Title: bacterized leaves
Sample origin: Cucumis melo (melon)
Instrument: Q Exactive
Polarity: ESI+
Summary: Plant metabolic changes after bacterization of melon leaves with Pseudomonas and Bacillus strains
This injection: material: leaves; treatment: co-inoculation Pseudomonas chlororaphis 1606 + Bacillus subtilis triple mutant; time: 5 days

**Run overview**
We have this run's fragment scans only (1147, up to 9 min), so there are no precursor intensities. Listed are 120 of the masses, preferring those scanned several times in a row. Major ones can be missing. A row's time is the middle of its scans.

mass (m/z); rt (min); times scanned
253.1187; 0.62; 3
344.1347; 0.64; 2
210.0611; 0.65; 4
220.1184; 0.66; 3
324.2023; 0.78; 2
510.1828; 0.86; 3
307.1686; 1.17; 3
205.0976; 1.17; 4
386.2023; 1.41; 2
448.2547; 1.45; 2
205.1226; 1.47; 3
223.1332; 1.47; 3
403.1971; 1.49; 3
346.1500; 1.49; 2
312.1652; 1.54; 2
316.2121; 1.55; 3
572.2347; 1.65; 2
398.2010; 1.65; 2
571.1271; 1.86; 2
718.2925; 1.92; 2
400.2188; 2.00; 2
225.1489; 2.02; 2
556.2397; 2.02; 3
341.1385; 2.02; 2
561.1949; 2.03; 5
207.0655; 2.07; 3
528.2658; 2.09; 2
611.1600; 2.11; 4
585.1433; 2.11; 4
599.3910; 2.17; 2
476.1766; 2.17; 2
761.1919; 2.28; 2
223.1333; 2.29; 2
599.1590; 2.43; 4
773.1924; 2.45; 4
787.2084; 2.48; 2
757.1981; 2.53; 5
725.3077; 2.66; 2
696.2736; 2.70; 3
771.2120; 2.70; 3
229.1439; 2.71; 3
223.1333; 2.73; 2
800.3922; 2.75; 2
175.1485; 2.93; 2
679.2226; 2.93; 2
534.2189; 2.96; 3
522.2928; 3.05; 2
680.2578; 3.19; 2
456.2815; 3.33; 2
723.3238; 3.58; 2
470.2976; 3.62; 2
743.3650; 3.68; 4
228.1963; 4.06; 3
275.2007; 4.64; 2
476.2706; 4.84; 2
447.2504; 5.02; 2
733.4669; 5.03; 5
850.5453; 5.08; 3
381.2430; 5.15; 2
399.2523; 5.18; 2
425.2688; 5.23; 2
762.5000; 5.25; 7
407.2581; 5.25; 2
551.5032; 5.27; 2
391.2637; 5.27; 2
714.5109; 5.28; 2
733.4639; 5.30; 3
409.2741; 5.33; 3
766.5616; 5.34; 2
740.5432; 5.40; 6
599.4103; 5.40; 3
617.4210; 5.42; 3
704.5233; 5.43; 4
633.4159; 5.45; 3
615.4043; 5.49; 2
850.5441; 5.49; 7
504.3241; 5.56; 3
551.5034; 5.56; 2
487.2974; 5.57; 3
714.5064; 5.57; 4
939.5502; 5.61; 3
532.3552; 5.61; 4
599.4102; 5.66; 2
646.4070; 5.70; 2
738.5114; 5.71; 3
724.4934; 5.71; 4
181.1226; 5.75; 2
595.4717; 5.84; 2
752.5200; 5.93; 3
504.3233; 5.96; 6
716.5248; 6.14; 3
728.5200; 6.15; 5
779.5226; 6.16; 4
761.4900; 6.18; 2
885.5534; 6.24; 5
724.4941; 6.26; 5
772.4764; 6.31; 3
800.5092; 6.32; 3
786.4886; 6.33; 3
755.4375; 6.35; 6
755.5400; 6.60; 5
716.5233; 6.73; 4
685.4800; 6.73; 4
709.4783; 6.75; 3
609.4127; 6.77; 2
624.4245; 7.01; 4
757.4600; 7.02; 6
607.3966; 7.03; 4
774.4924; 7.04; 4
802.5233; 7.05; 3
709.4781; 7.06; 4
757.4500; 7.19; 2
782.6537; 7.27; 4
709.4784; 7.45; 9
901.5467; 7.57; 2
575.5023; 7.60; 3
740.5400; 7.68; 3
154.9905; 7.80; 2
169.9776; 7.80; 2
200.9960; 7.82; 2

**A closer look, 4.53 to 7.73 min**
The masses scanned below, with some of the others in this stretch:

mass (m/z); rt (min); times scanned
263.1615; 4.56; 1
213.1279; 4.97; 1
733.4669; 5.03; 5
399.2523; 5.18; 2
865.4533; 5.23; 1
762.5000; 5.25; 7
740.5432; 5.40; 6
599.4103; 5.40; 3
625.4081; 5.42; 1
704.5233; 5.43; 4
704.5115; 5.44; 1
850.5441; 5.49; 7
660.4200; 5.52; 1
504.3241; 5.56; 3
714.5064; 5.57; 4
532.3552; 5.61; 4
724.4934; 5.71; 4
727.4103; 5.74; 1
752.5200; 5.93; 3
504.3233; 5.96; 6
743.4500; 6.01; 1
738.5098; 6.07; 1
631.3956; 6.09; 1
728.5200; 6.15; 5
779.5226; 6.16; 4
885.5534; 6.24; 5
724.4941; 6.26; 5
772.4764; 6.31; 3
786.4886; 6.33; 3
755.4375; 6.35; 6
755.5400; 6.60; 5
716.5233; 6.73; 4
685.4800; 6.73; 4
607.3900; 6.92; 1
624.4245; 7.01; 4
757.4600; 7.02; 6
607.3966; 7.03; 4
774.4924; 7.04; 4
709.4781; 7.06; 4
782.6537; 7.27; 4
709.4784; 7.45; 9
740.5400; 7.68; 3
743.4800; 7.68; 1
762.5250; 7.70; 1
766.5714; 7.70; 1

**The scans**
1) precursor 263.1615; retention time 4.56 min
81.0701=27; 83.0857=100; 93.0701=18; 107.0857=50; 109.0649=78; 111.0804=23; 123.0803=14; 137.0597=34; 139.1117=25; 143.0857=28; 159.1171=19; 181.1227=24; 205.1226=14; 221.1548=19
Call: Tentative composition C11H23N2O5+. This spectrum alone may not be enough to confirm it. Estimated probability 0.75.
Peaks:
- 139.1117: C9H15O+
- 137.0597: C8H9O2+
- 123.0803: C8H11O+
- 111.0804: C7H11O+
- 109.0649: C7H9O+
- 107.0857: C8H11+
- 93.0701: C7H9+
- 83.0857: C6H11+
- 81.0701: C6H9+

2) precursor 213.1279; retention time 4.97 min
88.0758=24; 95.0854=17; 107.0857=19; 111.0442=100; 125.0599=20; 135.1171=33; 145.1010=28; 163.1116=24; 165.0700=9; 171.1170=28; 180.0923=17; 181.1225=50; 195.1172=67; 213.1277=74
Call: Tentative composition C15H17O+.

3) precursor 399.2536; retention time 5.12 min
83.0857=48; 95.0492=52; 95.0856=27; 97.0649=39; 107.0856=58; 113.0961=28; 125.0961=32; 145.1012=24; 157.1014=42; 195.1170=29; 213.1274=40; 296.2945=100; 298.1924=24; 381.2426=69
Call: The ion is C25H35O4+. Estimated probability 1.00.
Peaks:
- 381.2426: C25H33O3+
- 298.1924: C20H26O2+•
- 213.1274: C15H17O+
- 195.1170: C15H15+
- 157.1014: C12H13+
- 145.1012: C11H13+
- 125.0961: C8H13O+
- 113.0961: C7H13O+
- 107.0856: C8H11+
- 97.0649: C6H9O+
- 95.0856: C7H11+
- 95.0492: C6H7O+
- 83.0857: C6H11+

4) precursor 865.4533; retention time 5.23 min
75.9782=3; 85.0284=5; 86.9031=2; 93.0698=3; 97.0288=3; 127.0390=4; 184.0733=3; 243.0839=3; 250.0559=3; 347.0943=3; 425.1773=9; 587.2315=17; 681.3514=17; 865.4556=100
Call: By mass alone: 97.0288 C5H5O2+, 93.0698 C7H9+, 85.0284 C4H5O2+. No confident formula. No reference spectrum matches.

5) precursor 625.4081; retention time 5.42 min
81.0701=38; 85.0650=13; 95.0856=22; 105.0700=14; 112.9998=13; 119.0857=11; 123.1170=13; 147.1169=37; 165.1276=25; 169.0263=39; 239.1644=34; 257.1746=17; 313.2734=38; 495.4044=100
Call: By mass alone: 147.1169 C11H15+, 123.1170 C9H15+, 119.0857 C9H11+, 105.0700 C8H9+, 95.0856 C7H11+, 85.0650 C5H9O+, 81.0701 C6H9+. Formula candidates: C31H62O10P+ 0.23. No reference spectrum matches.

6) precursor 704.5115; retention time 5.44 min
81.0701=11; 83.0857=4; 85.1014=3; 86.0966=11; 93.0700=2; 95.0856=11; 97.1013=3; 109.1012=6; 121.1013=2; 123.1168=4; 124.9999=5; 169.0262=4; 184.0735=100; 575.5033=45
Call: By mass alone: 109.1012 C8H13+, 95.0856 C7H11+, 86.0966 C5H12N+, 81.0701 C6H9+. No confident formula. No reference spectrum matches.

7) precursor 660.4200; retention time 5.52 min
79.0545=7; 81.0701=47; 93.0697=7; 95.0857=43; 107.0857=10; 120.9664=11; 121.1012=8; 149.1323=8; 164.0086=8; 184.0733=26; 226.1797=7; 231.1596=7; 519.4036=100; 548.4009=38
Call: Tentative composition C32H64NNaO9P+. Another ion of the same compound would help confirm this. Estimated probability 0.84.
Peaks:
- 519.4036: C30H56NaO5+
- 231.1596: C12H23O4+
- 226.1797: C13H24NO2+
- 164.0086: C2H8NNaO4P+
- 149.1323: C11H17+
- 121.1012: C9H13+
- 107.0857: C8H11+
- 95.0857: C7H11+
- 93.0697: C7H9+
- 81.0701: C6H9+
- 79.0545: C6H7+

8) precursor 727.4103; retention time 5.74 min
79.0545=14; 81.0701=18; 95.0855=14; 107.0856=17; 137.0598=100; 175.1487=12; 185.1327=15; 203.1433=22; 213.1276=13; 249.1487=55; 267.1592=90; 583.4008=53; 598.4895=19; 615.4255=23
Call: By mass alone: 107.0856 C8H11+, 95.0855 C7H11+, 81.0701 C6H9+, 79.0545 C6H7+. Formula candidates: C41H59O11+ 0.14. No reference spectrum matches.

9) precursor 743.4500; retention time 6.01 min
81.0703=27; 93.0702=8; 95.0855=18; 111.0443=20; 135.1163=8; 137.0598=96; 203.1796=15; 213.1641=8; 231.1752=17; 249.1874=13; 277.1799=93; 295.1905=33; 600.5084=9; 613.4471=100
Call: By mass alone: 135.1163 C10H15+, 111.0443 C6H7O2+, 95.0855 C7H11+, 93.0702 C7H9+, 81.0703 C6H9+. No confident formula. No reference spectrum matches.

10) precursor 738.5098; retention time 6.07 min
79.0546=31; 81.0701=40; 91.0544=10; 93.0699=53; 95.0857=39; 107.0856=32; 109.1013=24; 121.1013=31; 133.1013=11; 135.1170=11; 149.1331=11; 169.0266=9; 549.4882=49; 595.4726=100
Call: Tentative composition C39H74NNaO8P+. Another ion of the same compound would help confirm this. Estimated probability 0.83.
Peaks:
- 149.1331: C11H17+
- 135.1170: C10H15+
- 133.1013: C10H13+
- 121.1013: C9H13+
- 109.1013: C8H13+
- 107.0856: C8H11+
- 95.0857: C7H11+
- 93.0699: C7H9+
- 91.0544: C7H7+
- 81.0701: C6H9+
- 79.0546: C6H7+

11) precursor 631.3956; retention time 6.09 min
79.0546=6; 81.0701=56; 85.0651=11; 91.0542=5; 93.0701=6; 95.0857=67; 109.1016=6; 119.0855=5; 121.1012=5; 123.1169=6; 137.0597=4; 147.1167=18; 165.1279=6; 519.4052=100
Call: By mass alone: 165.1279 C11H17O+, 147.1167 C11H15+, 123.1169 C9H15+, 121.1012 C9H13+, 119.0855 C9H11+, 109.1016 C8H13+, 95.0857 C7H11+, 93.0701 C7H9+, 91.0542 C7H7+, 85.0651 C5H9O+, 81.0701 C6H9+, 79.0546 C6H7+. Formula candidates: C35H55N2O8+ 0.20. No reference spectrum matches.

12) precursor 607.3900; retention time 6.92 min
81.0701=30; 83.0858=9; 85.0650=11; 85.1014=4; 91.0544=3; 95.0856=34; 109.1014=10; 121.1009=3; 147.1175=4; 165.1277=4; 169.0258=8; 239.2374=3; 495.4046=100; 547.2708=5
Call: By mass alone: 109.1014 C8H13+, 95.0856 C7H11+, 85.0650 C5H9O+, 83.0858 C6H11+, 81.0701 C6H9+. Formula candidates: C31H61O7P2+ 0.37. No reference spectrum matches.

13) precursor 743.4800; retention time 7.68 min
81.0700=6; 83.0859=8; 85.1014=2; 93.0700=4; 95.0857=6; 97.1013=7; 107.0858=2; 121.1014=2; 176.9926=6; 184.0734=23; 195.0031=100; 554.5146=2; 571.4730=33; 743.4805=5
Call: Tentative composition C38H73NaO10P+.
Peaks:
- 743.4805: precursor
- 195.0031: C3H9NaO6P+
- 176.9926: C3H7NaO5P+
- 97.1013: C7H13+
- 95.0857: C7H11+
- 93.0700: C7H9+
- 83.0859: C6H11+
- 81.0700: C6H9+

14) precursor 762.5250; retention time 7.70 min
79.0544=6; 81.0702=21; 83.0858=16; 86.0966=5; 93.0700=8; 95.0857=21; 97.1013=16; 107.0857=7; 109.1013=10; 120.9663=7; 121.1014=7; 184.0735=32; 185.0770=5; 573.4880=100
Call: The ion is C40H77NO10P+. Estimated probability 0.99. Class: Glycerophospholipids.
Peaks:
- 573.4880: C37H65O4+
- 184.0735: C5H15NO4P+
- 121.1014: C9H13+
- 109.1013: C8H13+
- 107.0857: C8H11+
- 97.1013: C7H13+
- 95.0857: C7H11+
- 93.0700: C7H9+
- 83.0858: C6H11+
- 81.0702: C6H9+
- 79.0544: C6H7+

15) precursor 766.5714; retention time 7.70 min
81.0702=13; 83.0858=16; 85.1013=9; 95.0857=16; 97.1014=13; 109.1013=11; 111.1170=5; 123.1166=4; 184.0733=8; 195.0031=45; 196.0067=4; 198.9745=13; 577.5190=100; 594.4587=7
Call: By mass alone: 109.1013 C8H13+, 97.1014 C7H13+, 95.0857 C7H11+, 85.1013 C6H13+, 83.0858 C6H11+, 81.0702 C6H9+. No confident formula. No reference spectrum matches.

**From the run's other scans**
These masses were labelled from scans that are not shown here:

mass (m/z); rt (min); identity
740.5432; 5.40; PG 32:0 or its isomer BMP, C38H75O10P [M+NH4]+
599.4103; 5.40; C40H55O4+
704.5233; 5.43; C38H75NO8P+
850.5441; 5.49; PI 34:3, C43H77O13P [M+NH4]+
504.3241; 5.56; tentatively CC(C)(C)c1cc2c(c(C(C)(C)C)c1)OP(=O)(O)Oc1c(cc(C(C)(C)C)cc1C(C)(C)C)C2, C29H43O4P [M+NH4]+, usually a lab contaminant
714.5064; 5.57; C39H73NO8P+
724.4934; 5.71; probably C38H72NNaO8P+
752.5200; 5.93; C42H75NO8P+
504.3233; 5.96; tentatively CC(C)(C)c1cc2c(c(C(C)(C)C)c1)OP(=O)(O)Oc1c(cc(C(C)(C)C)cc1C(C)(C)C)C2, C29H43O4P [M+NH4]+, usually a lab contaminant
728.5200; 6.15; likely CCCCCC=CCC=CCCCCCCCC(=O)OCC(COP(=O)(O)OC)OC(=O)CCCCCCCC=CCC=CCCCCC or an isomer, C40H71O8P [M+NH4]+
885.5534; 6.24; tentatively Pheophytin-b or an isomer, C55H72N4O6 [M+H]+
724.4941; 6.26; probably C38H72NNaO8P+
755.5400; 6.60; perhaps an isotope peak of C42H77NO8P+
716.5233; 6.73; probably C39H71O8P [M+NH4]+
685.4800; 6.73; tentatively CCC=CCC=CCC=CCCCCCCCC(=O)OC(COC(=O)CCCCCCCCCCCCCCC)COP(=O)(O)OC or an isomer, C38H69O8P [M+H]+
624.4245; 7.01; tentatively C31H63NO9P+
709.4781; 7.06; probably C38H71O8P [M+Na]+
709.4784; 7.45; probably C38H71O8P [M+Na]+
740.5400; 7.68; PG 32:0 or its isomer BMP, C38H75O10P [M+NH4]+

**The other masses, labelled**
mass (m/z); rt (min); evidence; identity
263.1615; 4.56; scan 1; tentatively C11H23N2O5+
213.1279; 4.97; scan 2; tentatively C15H17O+
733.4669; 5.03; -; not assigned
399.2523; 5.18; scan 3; C25H35O4+
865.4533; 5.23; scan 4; not assigned
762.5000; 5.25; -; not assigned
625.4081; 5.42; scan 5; not assigned
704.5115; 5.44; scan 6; not assigned
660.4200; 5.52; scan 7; tentatively C32H64NNaO9P+
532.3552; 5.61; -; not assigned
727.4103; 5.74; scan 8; not assigned
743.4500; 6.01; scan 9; not assigned
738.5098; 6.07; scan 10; tentatively C39H74NNaO8P+
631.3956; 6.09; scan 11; not assigned
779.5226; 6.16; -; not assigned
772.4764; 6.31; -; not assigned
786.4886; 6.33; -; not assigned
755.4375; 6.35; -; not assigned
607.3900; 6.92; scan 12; not assigned
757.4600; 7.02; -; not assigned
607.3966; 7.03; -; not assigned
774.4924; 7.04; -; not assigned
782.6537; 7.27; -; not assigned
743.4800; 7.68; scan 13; tentatively C38H73NaO10P+
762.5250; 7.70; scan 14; C40H77NO10P+
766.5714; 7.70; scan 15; not assigned